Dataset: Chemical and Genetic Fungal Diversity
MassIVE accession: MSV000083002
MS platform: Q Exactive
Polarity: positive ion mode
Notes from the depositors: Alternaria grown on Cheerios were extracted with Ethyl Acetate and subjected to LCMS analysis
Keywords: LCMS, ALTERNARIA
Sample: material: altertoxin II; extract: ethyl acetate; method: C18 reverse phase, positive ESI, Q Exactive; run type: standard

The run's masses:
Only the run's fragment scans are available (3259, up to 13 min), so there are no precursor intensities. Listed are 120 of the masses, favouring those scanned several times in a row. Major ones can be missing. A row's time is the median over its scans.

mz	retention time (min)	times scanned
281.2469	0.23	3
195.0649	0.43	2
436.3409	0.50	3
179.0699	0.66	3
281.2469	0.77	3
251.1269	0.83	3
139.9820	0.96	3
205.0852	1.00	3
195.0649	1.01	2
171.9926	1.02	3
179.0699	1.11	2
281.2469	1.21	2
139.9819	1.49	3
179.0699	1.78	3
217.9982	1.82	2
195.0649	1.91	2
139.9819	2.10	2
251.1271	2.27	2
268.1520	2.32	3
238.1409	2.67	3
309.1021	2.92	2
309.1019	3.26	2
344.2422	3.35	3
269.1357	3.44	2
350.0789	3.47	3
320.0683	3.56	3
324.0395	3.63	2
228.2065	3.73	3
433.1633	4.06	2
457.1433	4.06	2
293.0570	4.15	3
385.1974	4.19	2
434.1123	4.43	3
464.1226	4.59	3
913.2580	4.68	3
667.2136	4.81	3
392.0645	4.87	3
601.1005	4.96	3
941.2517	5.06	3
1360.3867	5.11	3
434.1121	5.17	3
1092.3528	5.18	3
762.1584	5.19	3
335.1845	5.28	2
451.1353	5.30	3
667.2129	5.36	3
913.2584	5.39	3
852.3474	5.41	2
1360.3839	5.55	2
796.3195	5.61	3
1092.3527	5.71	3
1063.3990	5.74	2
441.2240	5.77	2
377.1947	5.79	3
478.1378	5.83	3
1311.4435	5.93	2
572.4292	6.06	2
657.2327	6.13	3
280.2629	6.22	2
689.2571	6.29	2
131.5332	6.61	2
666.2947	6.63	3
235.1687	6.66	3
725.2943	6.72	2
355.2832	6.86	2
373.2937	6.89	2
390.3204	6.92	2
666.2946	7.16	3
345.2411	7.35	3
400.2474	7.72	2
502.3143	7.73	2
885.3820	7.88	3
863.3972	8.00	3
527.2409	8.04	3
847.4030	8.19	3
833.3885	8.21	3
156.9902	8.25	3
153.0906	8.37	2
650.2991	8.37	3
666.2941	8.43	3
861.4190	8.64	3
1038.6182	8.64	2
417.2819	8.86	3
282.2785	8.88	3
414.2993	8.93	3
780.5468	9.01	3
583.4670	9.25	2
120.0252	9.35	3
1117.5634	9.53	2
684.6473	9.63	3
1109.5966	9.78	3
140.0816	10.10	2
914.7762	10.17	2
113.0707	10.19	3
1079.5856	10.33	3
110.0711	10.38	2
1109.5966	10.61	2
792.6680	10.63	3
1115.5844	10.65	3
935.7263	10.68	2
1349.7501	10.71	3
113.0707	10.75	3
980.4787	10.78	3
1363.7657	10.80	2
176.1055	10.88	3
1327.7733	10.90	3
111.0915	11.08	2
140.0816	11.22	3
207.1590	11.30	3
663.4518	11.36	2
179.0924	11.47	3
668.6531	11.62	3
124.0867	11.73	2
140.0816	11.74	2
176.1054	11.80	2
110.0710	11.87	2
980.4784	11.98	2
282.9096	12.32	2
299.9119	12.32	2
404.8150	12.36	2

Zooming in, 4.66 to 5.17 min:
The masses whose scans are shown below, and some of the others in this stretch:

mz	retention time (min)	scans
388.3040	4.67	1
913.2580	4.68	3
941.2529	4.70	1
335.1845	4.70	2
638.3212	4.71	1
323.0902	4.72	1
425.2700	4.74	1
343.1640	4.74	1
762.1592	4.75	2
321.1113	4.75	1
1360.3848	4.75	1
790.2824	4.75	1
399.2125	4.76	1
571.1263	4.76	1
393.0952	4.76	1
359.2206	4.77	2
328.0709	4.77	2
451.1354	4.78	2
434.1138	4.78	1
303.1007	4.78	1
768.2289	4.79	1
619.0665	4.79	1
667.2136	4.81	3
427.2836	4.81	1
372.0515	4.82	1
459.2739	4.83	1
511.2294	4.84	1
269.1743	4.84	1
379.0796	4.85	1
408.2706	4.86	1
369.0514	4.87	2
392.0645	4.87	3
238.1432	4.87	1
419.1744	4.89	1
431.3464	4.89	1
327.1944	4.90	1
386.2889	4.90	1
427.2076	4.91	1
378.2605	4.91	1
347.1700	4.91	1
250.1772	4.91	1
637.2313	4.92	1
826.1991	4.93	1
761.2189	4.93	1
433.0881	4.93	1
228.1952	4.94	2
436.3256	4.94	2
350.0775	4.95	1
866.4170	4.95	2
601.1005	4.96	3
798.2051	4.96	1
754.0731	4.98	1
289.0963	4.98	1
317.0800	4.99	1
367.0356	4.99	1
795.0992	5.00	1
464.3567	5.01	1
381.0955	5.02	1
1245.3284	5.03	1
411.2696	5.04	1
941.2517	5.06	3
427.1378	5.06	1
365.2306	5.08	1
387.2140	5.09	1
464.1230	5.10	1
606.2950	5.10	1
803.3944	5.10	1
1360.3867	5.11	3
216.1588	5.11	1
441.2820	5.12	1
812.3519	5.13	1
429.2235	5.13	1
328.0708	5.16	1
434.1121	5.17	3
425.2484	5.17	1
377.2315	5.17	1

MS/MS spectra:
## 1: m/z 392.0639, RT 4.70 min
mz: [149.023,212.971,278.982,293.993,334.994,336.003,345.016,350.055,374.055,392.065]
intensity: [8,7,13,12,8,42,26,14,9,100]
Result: Mass differences fit C2H2O to 350.055. Candidate ion formulas, none certain: C14H20NO8P2+, score 0.54. If right, neutral C14H19NO8P2, [M+H]+. Assuming C14H20NO8P2+: assigned ions: 374.055 C14H18NO7P2+, 350.055 C12H18NO7P2+, 336.003 C10H12NO8P2+, 293.993 C8H10NO7P2+, 278.982 C8H9O7P2+, 212.971 C4H7O6P2+, 149.023 C8H5O3+.

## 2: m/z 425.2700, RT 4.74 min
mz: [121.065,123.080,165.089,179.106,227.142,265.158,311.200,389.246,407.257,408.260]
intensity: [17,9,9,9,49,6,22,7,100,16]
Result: Ion formula C27H37O4+; adduct and structure open. Estimated probability 0.93.
Peak formulas, by exact mass: 407.257 C27H35O3+ (loss of H2O); 389.246 C27H33O2+ (loss of 2 H2O); 311.200 C21H27O2+; 265.158 C19H21O+; 227.142 C16H19O+; 179.106 C11H15O2+; 123.080 C8H11O+; 121.065 C8H9O+

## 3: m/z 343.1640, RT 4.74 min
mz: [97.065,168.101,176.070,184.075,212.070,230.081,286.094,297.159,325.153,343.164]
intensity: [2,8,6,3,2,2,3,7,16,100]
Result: Likely formula C19H22N2O4 ([M+H]+, ion C19H23N2O4+). Estimated probability 0.95.
Peak formulas, by exact mass: 343.164 precursor; 325.153 C19H21N2O3+ (loss of H2O); 297.159 C18H21N2O2+ (loss of CH2O2); 286.094 C15H14N2O4+•; 230.081 C13H12NO3+; 212.070 C13H10NO2+; 184.075 C12H10NO+; 176.070 C10H10NO2+; 168.101 C9H14NO2+; 97.065 C6H9O+

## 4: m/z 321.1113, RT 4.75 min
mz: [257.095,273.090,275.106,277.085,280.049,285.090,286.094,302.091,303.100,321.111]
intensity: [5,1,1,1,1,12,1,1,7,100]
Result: Ion formula C20H17O4+; adduct and structure open. Estimated probability 0.98.
Peak formulas, by exact mass: 321.111 precursor; 303.100 C20H15O3+ (loss of H2O); 285.090 C20H13O2+ (loss of 2 H2O); 277.085 C18H13O3+ (loss of C2H4O); 275.106 C19H15O2+ (loss of CH2O2); 273.090 C19H13O2+ (loss of CH4O2); 257.095 C19H13O+ (loss of CH2O2 + H2O)

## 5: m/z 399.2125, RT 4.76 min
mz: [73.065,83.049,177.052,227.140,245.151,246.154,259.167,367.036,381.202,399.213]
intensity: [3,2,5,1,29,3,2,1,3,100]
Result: Likely formula C22H32O5 ([M+Na]+, ion C22H32NaO5+). Estimated probability 0.92.
Peak formulas, by exact mass: 399.213 precursor; 381.202 C22H30NaO4+ (loss of H2O); 259.167 C15H24NaO2+; 245.151 C14H22NaO2+; 227.140 C14H20NaO+; 177.052 C8H10NaO3+; 83.049 C5H7O+; 73.065 C4H9O+

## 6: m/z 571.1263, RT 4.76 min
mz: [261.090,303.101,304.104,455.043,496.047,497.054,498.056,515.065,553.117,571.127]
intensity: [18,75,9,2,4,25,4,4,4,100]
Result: Candidate ion formulas, none certain: C29H23N4O7S+, score 0.16.

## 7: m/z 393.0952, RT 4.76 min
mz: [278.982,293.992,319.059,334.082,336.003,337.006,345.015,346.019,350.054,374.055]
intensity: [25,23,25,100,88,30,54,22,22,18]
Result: Best ion formula, uncertain: C22H17O7+. A better scan would help confirm this.

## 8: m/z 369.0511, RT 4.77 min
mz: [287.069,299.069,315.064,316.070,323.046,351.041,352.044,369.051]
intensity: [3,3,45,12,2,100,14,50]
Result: Likely formula C20H13ClO5 ([M+H]+, ion C20H14ClO5+). Estimated probability 0.78.
Chance of each structure for C20H13ClO5 [M+H]+: 0.34 Altertromin B, O=C1C=Cc2c3c4c(c(O)ccc4c4ccc(O)c1c24)C(O)C(Cl)C3O; 0.66 not listed
Peak formulas, by exact mass: 369.051 precursor; 351.041 C20H12ClO4+ (loss of H2O); 315.064 C20H11O4+

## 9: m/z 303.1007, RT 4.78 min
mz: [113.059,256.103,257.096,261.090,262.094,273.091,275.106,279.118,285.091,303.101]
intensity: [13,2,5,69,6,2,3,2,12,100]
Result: Ion formula C20H15O3+; adduct and structure open. Estimated probability 1.00.
Peak formulas, by exact mass: 303.101 precursor; 285.091 C20H13O2+ (loss of H2O); 261.090 C18H13O2+ (loss of C2H2O); 257.096 C19H13O+ (loss of CH2O2)

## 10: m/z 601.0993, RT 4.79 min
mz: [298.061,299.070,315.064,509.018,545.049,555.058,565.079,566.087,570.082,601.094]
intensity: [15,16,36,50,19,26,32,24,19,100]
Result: Mass differences fit 2 H2O to 565.079, C2H6O to 555.058.

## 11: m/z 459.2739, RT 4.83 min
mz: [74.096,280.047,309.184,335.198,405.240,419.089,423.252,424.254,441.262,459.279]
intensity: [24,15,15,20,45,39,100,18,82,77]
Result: Mass differences fit 2 H2O to 423.252. Fragments with one fitting formula: 74.096 C4H12N+.

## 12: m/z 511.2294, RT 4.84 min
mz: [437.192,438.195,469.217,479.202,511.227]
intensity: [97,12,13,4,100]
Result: Ion formula C27H36NaO8+; adduct and structure open. Estimated probability 0.95.
Peak formulas, by exact mass: 511.227 precursor; 469.217 C25H34NaO7+ (loss of C2H2O); 437.192 C24H30NaO6+ (loss of C3H6O2)

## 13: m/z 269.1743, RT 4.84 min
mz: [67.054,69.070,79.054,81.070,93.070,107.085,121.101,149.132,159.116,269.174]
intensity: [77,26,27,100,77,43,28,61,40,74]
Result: Ion formula C15H25O4+; adduct and structure open. Estimated probability 1.00.
Peak formulas, by exact mass: 269.174 precursor; 159.116 C12H15+; 149.132 C11H17+; 121.101 C9H13+; 107.085 C8H11+; 93.070 C7H9+; 81.070 C6H9+; 79.054 C6H7+; 69.070 C5H9+; 67.054 C5H7+

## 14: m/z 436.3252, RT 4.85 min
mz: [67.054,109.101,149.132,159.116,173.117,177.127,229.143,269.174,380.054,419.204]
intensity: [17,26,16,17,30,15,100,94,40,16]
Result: Likely formula C22H42O7 ([M+NH4]+, ion C22H46NO7+). Estimated probability 0.75.
Peak formulas, by exact mass: 229.143 C12H21O4+; 177.127 C12H17O+; 173.117 C9H17O3+; 159.116 C12H15+; 149.132 C11H17+; 109.101 C8H13+; 67.054 C5H7+

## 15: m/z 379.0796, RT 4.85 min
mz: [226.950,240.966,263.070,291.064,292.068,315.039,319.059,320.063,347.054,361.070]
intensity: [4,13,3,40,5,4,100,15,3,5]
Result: Likely formula C21H14O7 ([M+H]+, ion C21H15O7+). Estimated probability 0.85.
Peak formulas, by exact mass: 361.070 C21H13O6+ (loss of H2O); 319.059 C19H11O5+ (loss of C2H4O2); 291.064 C18H11O4+ (loss of C3H4O3)

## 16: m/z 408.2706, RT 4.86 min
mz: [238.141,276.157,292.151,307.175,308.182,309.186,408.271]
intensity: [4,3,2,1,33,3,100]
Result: Candidate ion formulas, none certain: C21H39NNaO5+, score 0.10.

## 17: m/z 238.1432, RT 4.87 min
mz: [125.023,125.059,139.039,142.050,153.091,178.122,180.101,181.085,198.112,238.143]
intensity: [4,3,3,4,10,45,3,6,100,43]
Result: Ion formula C13H20NO3+; adduct and structure open. Estimated probability 1.00.
Peak formulas, by exact mass: 238.143 precursor; 198.112 C10H16NO3+ (loss of C3H4); 181.085 C10H13O3+ (loss of C3H7N); 178.122 C11H16NO+ (loss of C2H4O2); 153.091 C9H13O2+ (loss of C4H7NO)

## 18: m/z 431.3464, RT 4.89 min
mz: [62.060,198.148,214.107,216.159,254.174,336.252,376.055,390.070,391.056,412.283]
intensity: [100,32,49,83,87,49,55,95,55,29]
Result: Fragments with one fitting formula: 62.060 C2H8NO+.

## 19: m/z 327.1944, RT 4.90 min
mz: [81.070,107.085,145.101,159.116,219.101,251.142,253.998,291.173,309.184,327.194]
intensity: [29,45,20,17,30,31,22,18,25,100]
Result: Ion formula C21H27O3+; adduct and structure open. Estimated probability 1.00.
Peak formulas, by exact mass: 327.194 precursor; 309.184 C21H25O2+ (loss of H2O); 291.173 C21H23O+ (loss of 2 H2O); 251.142 C18H19O+ (loss of C3H8O2); 219.101 C13H15O3+; 159.116 C12H15+; 145.101 C11H13+; 107.085 C8H11+; 81.070 C6H9+

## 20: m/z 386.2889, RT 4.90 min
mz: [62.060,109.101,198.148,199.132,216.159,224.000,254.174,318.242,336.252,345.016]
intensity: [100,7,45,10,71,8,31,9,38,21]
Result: Likely formula C21H39NO5 ([M+H]+, ion C21H40NO5+). Estimated probability 0.95.
Peak formulas, by exact mass: 336.252 C20H34NO3+; 318.242 C20H32NO2+; 254.174 C14H24NO3+; 216.159 C11H22NO3+; 199.132 C11H19O3+; 198.148 C11H20NO2+; 109.101 C8H13+; 62.060 C2H8NO+

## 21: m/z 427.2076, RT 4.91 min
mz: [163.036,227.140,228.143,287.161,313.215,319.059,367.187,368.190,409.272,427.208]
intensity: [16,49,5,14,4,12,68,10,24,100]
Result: Tentatively CC(=O)OC1CC(=O)C2(C)C3CC4=C(OC(C)CC4=O)OC3(C)CCC2C1(C)C or a related isomer (C23H32O6, [M+Na]+). Estimated probability 0.52.
Peak formulas, by exact mass: 427.208 precursor; 367.187 C21H28NaO4+ (loss of C2H4O2); 313.215 C21H29O2+; 287.161 C16H24NaO3+; 227.140 C14H20NaO+; 163.036 C7H8NaO3+

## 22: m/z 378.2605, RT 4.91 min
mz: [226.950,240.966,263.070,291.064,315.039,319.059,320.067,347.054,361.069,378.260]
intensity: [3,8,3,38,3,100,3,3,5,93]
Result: Best ion formula, uncertain: C20H37NNaO4+. Another ion of the same compound would help confirm this. Much of the strong signal is not assigned to this ion.

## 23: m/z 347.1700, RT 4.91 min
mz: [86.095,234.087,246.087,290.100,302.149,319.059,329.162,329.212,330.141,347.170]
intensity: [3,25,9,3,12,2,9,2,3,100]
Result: Mass differences fit CH3NO to 302.149. Candidate ion formulas, none certain: C17H23N4O4+, score 0.85. If right, neutral C17H22N4O4, [M+H]+. Assuming C17H23N4O4+: fragment formulas: 302.149 C16H20N3O3+, 246.087 C12H12N3O3+, 234.087 C11H12N3O3+.

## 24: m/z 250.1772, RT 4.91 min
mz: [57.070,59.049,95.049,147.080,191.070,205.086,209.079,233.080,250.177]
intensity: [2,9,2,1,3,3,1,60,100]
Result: Ion formula C13H25NNaO2+; adduct and structure open. Another ion of the same compound would help confirm this.

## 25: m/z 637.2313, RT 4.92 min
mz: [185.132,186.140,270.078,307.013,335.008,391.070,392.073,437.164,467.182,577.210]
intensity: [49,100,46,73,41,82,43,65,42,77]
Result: Mass differences fit C2H4O2 to 577.210.

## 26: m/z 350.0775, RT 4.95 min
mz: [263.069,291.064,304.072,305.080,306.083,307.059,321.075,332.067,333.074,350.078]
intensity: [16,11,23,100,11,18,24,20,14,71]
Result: Reads as metal adduct ion. Estimated probability 0.50.

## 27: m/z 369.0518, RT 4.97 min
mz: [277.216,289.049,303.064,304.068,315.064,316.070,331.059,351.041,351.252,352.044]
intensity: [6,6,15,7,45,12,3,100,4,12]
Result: Likely formula C20H13ClO5 ([M+H]+, ion C20H14ClO5+). Estimated probability 0.74.
Chance of each structure for C20H13ClO5 [M+H]+: 0.32 Altertromin B, O=C1C=Cc2c3c4c(c(O)ccc4c4ccc(O)c1c24)C(O)C(Cl)C3O; 0.68 not listed
Peak formulas, by exact mass: 351.041 C20H12ClO4+ (loss of H2O); 315.064 C20H11O4+; 303.064 C19H11O4+ (loss of CH3ClO)

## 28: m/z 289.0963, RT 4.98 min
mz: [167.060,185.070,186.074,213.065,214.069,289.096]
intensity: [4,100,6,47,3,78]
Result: [M+H]+ of C18H12N2O2; best candidate, uncertain: Eudistomin y1, O=C(c1ccc(O)cc1)c1nccc2c1[nH]c1ccccc12. Estimated probability 0.54.
Chance of each structure for C18H12N2O2 [M+H]+: 0.54 Eudistomin y1, O=C(c1ccc(O)cc1)c1nccc2c1[nH]c1ccccc12; 0.46 not listed
Peak formulas, by exact mass: 289.096 precursor; 213.065 C12H9N2O2+ (loss of C6H4); 185.070 C11H9N2O+

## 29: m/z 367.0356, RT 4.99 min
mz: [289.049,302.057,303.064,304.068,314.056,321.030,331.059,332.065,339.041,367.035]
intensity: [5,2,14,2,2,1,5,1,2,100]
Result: Ion formula C20H12ClO5+; adduct and structure open. Estimated probability 0.97.
Peak formulas, by exact mass: 367.035 precursor; 339.041 C19H12ClO4+ (loss of CO); 331.059 C20H11O5+ (loss of HCl); 321.030 C19H10ClO3+ (loss of CH2O2); 303.064 C19H11O4+ (loss of CHClO); 302.057 C19H10O4+•

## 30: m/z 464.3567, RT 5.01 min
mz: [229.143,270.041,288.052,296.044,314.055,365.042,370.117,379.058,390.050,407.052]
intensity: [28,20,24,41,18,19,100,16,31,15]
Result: Unassigned.

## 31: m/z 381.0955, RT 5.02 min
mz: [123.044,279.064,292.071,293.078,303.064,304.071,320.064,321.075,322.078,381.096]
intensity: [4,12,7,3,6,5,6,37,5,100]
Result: Likely formula C21H16O7 ([M+H]+, ion C21H17O7+). Estimated probability 0.84.
Peak formulas, by exact mass: 381.096 precursor; 321.075 C19H13O5+ (loss of C2H4O2); 304.071 C19H12O4+•; 303.064 C19H11O4+ (loss of C2H6O3); 292.071 C18H12O4+•; 279.064 C17H11O4+; 123.044 C7H7O2+

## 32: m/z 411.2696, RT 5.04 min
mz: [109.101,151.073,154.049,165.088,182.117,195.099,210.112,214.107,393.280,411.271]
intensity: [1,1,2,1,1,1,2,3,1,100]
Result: Fragments with one fitting formula: 154.049 C7H8NO3+, 109.101 C8H13+.

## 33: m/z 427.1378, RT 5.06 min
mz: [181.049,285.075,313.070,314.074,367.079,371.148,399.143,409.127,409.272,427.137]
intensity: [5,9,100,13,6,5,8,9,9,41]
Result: Likely formula C23H22O8 ([M+H]+, ion C23H23O8+). Estimated probability 0.92.
Peak formulas, by exact mass: 427.137 precursor; 409.127 C23H21O7+ (loss of H2O); 399.143 C22H23O7+ (loss of CO); 371.148 C21H23O6+ (loss of C2O2); 367.079 C20H15O7+ (loss of C3H8O); 313.070 C17H13O6+; 285.075 C16H13O5+; 181.049 C9H9O4+

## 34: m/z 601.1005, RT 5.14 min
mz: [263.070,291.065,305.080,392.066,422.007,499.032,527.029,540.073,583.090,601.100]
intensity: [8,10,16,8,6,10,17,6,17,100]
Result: Mass differences fit H2O to 583.090. Candidate ion formulas, none certain: C29H21N4O9S+, score 0.33.

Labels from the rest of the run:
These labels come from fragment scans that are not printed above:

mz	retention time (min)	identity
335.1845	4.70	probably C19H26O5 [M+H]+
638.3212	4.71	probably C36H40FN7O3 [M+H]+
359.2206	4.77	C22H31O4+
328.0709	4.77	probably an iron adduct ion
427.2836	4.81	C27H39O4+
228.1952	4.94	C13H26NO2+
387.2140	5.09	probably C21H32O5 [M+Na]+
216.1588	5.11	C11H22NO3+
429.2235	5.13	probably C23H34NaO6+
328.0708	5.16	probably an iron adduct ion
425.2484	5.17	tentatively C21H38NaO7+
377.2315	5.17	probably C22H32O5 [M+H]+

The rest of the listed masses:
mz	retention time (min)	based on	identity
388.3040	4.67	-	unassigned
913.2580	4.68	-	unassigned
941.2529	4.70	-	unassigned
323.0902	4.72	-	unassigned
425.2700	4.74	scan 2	C27H37O4+
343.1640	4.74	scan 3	probably C19H22N2O4 [M+H]+
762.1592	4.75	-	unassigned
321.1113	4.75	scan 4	C20H17O4+
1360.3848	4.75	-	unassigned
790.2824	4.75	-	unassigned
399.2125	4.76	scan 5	probably C22H32O5 [M+Na]+
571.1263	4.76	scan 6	unassigned
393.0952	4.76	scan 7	tentatively C22H17O7+
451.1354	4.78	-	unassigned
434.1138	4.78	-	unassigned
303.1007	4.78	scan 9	C20H15O3+
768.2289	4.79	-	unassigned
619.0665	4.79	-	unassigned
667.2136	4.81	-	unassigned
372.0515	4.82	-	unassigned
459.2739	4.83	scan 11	unassigned
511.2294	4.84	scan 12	C27H36NaO8+
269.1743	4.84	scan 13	C15H25O4+
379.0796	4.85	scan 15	probably C21H14O7 [M+H]+
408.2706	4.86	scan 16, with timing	probably [M+Na]+ of the molecule that gives 386.2889 (C21H39NO5)
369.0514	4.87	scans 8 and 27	probably C20H13ClO5 [M+H]+
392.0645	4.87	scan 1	unassigned
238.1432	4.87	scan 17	C13H20NO3+
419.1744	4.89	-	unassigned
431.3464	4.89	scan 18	unassigned
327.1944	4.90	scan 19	C21H27O3+
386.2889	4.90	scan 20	probably C21H39NO5 [M+H]+
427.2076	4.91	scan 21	tentatively CC(=O)OC1CC(=O)C2(C)C3CC4=C(OC(C)CC4=O)OC3(C)CCC2C1(C)C or an isomer, C23H32O6 [M+Na]+
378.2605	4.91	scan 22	tentatively C20H37NNaO4+ (the spectrum may be mixed)
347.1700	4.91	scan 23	unassigned
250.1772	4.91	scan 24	probably C13H25NNaO2+
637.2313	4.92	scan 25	unassigned
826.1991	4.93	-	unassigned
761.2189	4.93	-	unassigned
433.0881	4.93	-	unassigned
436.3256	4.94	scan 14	probably C22H42O7 [M+NH4]+
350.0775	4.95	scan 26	probably a metal adduct ion
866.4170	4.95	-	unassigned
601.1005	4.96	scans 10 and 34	unassigned
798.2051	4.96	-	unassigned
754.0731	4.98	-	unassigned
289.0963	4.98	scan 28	tentatively Eudistomin y1, C18H12N2O2 [M+H]+
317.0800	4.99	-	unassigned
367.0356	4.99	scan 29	C20H12ClO5+
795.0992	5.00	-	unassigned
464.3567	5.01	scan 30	unassigned
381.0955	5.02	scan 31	probably C21H16O7 [M+H]+
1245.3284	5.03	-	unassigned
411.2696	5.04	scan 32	unassigned
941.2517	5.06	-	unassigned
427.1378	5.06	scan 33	probably C23H22O8 [M+H]+
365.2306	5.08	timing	probably [M+H]+ of the molecule that gives 387.2140 (C21H32O5)
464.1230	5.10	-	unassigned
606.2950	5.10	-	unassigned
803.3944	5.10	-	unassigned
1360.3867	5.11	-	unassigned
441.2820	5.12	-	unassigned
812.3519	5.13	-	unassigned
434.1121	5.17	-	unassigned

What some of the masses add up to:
- At 4.90 min, 2 masses probably come from one molecule, C21H39NO5: 386.2889 [M+H]+ and 408.2706 [M+Na]+.
- At 5.09 min, 2 masses probably come from one molecule, C21H32O5: 387.2140 [M+Na]+ and 365.2306 [M+H]+.